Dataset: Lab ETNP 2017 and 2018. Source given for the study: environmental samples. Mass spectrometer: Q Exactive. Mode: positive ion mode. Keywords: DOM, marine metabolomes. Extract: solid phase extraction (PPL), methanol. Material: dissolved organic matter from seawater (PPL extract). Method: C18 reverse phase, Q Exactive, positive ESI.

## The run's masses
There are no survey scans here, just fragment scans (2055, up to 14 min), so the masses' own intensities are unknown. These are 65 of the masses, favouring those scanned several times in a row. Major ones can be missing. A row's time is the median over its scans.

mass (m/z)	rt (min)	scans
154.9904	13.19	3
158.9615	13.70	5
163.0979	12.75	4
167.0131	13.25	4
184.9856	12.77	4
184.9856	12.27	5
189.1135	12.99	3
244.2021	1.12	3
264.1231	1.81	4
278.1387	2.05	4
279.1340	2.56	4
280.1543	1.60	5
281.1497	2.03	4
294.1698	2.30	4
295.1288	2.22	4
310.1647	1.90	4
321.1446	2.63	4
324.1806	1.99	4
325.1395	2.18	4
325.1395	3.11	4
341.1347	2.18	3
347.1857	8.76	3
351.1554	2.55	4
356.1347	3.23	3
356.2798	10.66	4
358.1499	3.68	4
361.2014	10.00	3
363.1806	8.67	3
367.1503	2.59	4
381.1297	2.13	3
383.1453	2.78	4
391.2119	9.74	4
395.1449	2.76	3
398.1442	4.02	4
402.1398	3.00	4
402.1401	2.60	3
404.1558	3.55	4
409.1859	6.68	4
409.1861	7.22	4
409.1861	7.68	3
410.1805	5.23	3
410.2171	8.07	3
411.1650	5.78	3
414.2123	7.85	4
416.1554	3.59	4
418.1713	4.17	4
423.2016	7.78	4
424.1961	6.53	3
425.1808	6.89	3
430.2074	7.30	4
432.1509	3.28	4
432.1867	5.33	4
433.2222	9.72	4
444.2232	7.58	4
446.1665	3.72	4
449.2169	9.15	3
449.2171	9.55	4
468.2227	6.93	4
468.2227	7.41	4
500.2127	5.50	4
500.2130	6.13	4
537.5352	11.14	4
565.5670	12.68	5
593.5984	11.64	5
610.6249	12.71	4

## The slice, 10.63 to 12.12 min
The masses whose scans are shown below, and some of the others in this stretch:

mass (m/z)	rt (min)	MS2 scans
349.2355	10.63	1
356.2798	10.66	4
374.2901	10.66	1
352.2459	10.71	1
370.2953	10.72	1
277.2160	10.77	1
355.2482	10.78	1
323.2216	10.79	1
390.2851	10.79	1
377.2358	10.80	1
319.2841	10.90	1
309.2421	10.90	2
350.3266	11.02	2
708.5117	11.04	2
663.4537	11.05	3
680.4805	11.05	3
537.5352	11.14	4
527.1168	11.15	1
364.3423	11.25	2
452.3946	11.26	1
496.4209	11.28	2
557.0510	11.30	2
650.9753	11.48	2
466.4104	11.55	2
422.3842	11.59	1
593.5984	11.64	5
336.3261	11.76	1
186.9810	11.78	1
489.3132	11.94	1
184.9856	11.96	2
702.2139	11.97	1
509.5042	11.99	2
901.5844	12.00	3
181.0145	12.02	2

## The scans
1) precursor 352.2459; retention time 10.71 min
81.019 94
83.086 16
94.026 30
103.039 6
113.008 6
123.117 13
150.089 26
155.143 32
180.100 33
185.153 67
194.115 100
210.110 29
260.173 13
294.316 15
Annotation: The ion is C18H35NNaO4+. This ion alone may not settle the call. Estimated probability 0.93.
Fragment ions: 83.086 C6H11+; 94.026 C3H5NNaO+; 103.039 C4H7O3+; 123.117 C9H15+; 150.089 C7H13NNaO+; 155.143 C10H19O+; 180.100 C8H15NNaO2+; 185.153 C11H21O2+; 194.115 C9H17NNaO2+; 210.110 C9H17NNaO3+

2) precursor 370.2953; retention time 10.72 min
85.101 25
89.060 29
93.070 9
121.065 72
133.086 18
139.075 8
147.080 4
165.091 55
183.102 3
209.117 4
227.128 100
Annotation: Ion C21H40NO4+, likely [M+NH4]+ of C21H36O4; structure open. Estimated probability 0.99.
Structure candidates for C21H36O4 [M+NH4]+, most likely first: CCCCCCC(C)(C)c1ccc(OCCOCCOCCO)cc1: 0.29; not listed: 0.71
Fragment ions: 85.101 C6H13+; 93.070 C7H9+; 121.065 C8H9O+; 139.075 C8H11O2+; 147.080 C10H11O+; 165.091 C10H13O2+; 227.128 C12H19O4+

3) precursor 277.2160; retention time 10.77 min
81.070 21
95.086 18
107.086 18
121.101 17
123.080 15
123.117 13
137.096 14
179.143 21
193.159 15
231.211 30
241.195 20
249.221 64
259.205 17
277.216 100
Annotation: The ion is C18H29O2+. Estimated probability 1.00.
Fragment ions: 81.070 C6H9+; 95.086 C7H11+; 107.086 C8H11+; 121.101 C9H13+; 123.080 C8H11O+; 123.117 C9H15+; 137.096 C9H13O+; 179.143 C12H19O+; 193.159 C13H21O+; 231.211 C17H27+; 241.195 C18H25+; 249.221 C17H29O+; 259.205 C18H27O+; 277.216 C18H29O2+ (precursor)

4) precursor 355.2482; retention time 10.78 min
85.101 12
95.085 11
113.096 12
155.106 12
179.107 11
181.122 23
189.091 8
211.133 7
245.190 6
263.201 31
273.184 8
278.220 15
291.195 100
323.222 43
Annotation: Ion C20H35O5+, likely [M+H]+ of C20H34O5; structure open. Estimated probability 0.94.
Fragment ions: 85.101 C6H13+; 95.085 C7H11+; 113.096 C7H13O+; 155.106 C9H15O2+; 179.107 C11H15O2+; 181.122 C11H17O2+; 189.091 C12H13O2+; 211.133 C12H19O3+; 245.190 C17H25O+; 263.201 C17H27O2+; 273.184 C18H25O2+; 291.195 C18H27O3+; 323.222 C19H31O4+

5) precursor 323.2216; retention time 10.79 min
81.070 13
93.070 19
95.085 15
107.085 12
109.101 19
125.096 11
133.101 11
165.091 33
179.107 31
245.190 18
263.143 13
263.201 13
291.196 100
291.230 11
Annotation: Ion C19H31O4+, likely [M+H]+ of C19H30O4; structure open. Estimated probability 0.91.
Fragment ions: 81.070 C6H9+; 93.070 C7H9+; 95.085 C7H11+; 107.085 C8H11+; 109.101 C8H13+; 125.096 C8H13O+; 133.101 C10H13+; 165.091 C10H13O2+; 179.107 C11H15O2+; 245.190 C17H25O+; 263.201 C17H27O2+; 291.196 C18H27O3+

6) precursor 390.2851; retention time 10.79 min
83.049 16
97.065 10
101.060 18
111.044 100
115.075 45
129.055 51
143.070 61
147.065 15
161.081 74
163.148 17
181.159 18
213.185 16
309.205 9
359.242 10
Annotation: Ion C20H40NO6+, likely [M+NH4]+ of C20H36O6; structure open. Estimated probability 1.00.
Fragment ions: 83.049 C5H7O+; 97.065 C6H9O+; 101.060 C5H9O2+; 111.044 C6H7O2+; 115.075 C6H11O2+; 129.055 C6H9O3+; 143.070 C7H11O3+; 147.065 C6H11O4+; 161.081 C7H13O4+; 163.148 C12H19+; 181.159 C12H21O+; 213.185 C13H25O2+; 309.205 C18H29O4+; 359.242 C19H35O6+

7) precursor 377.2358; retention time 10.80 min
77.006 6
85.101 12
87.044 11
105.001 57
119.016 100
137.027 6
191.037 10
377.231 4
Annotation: Ion C19H37O5S+, likely [M+H]+ of C19H36O5S; structure open. Estimated probability 0.92. Class: Carboxylic acids and derivatives.
Fragment ions: 77.006 C2H5OS+; 85.101 C6H13+; 87.044 C4H7O2+; 105.001 C3H5O2S+; 119.016 C4H7O2S+; 137.027 C4H9O3S+; 191.037 C7H11O4S+; 377.231 C19H37O5S+ (precursor)

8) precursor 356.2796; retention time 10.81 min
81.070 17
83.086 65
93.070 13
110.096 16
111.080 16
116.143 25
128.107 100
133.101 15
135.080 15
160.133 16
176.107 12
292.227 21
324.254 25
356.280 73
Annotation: The ion is C20H38NO4+. Estimated probability 1.00.
Fragment ions: 81.070 C6H9+; 83.086 C6H11+; 93.070 C7H9+; 110.096 C7H12N+; 111.080 C7H11O+; 116.143 C7H18N+; 128.107 C7H14NO+; 133.101 C10H13+; 135.080 C9H11O+; 160.133 C8H18NO2+; 176.107 C11H14NO+; 292.227 C18H30NO2+; 324.254 C19H34NO3+; 356.280 C20H38NO4+ (precursor)

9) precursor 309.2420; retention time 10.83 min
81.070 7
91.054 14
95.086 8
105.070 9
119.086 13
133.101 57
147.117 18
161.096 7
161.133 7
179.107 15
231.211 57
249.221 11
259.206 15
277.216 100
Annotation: Level 3: related to the [M+H]+ ion of Methyl jasmonate, CCC=CCC1C(=O)CCC1CC(=O)OC, with +C6H12 (+84.0939 Da). Ion C19H33O3+, neutral C19H32O3. The formula is firmer than the structure.
Fragment ions: 81.070 C6H9+; 91.054 C7H7+; 95.086 C7H11+; 105.070 C8H9+; 119.086 C9H11+; 133.101 C10H13+; 147.117 C11H15+; 161.133 C12H17+; 231.211 C17H27+; 249.221 C17H29O+; 259.206 C18H27O+; 277.216 C18H29O2+

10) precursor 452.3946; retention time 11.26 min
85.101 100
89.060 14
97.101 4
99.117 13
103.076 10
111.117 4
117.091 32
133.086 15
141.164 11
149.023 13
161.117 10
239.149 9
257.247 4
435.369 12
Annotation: Ion C24H54NO6+, likely [M+NH4]+ of C24H50O6; structure open. Estimated probability 0.98.
Structure candidates for C24H50O6 [M+NH4]+, most likely first: CCCCCCCCCCOCC(C)OCC(C)OCC(C)OCC(C)OCCO (in silico): 0.07; CCCCCCCCCCOCC(C)OCC(C)OCC(C)OCCOCCOC (in silico): 0.07; not listed: 0.86
Fragment ions: 85.101 C6H13+; 99.117 C7H15+; 103.076 C5H11O2+; 111.117 C8H15+; 117.091 C6H13O2+; 141.164 C10H21+; 161.117 C8H17O3+; 239.149 C10H23O6+; 435.369 C24H51O6+

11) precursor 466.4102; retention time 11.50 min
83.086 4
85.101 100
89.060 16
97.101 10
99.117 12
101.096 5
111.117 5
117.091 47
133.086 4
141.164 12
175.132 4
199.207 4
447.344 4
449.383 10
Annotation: Ion C25H56NO6+, likely [M+NH4]+ of C25H52O6; structure open. Estimated probability 0.97. Class: Organooxygen compounds.
Structure candidates for C25H52O6 [M+NH4]+, most likely first: CCCCCCCCCCOCC(C)OCC(C)OCC(C)OCC(C)OCC(C)O (in silico): 0.19; CCCCCCCCCCOC(C)COC(C)COC(C)COC(C)COC(C)CO: 0.04; not listed: 0.77
Fragment ions: 83.086 C6H11+; 85.101 C6H13+; 97.101 C7H13+; 99.117 C7H15+; 101.096 C6H13O+; 111.117 C8H15+; 117.091 C6H13O2+; 141.164 C10H21+; 175.132 C9H19O3+; 449.383 C25H53O6+

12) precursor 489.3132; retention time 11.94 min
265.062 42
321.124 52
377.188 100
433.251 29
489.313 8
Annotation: Ion C29H46O4P+, likely [M+H]+ of C29H45O4P; structure open. Estimated probability 0.95. Class: Organic phosphoric acids and derivatives.
Fragment ions: 265.062 C13H14O4P+; 321.124 C17H22O4P+; 377.188 C21H30O4P+; 433.251 C25H38O4P+; 489.313 C29H46O4P+ (precursor)

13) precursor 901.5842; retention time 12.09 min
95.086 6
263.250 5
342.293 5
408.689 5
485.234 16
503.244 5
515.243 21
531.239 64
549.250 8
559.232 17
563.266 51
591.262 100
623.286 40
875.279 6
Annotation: Ion C56H77N4O6+, likely [M+H]+ of C56H76N4O6; structure open. Estimated probability 0.92. Class: Tetrapyrroles and derivatives.
Fragment ions: 95.086 C7H11+; 531.239 C33H31N4O3+; 549.250 C33H33N4O4+; 559.232 C34H31N4O4+; 563.266 C34H35N4O4+; 591.262 C35H35N4O5+; 623.286 C36H39N4O6+

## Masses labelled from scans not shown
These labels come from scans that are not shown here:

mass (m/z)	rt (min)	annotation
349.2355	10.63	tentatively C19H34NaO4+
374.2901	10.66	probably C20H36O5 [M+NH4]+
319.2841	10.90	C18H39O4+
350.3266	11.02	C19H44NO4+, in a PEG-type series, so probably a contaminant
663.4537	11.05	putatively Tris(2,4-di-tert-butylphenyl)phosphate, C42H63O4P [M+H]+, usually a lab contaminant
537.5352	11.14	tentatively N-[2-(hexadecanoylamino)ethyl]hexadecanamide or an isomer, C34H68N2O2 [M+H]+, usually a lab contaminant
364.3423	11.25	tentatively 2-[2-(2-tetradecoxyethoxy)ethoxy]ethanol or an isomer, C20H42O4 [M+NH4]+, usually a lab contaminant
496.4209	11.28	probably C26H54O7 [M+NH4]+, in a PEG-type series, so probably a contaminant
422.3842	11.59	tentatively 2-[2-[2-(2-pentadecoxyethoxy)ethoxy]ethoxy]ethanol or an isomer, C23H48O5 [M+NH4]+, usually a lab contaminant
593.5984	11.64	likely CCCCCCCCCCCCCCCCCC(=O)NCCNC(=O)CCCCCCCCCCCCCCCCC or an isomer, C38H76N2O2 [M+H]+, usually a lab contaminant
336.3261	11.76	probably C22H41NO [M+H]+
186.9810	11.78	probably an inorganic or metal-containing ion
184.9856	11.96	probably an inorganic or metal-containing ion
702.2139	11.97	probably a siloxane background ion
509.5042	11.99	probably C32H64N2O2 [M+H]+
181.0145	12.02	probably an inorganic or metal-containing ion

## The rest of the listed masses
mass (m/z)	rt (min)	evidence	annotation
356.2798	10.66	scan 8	C20H38NO4+
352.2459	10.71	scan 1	probably C18H35NNaO4+
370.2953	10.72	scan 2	probably C21H36O4 [M+NH4]+
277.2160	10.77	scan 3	C18H29O2+
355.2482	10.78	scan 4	probably C20H34O5 [M+H]+
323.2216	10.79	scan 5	probably C19H30O4 [M+H]+
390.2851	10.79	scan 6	probably C20H36O6 [M+NH4]+
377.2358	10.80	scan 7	probably C19H36O5S [M+H]+
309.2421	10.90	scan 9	probably C19H32O3 [M+H]+
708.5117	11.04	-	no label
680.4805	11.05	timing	probably [M+NH4]+ of the molecule that gives 663.4537 (putatively Tris(2,4-di-tert-butylphenyl)phosphate), usually a lab contaminant
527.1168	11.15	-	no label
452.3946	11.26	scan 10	probably C24H50O6 [M+NH4]+, in a PEG-type series, so probably a contaminant
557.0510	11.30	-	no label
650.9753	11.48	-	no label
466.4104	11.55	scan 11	probably C25H52O6 [M+NH4]+
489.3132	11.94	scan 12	probably C29H45O4P [M+H]+
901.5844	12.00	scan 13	probably C56H76N4O6 [M+H]+

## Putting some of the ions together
- At 11.05 min, 2 masses probably come from one molecule, putatively Tris(2,4-di-tert-butylphenyl)phosphate (C42H63O4P), usually a lab contaminant: 663.4537 [M+H]+ and 680.4805 [M+NH4]+.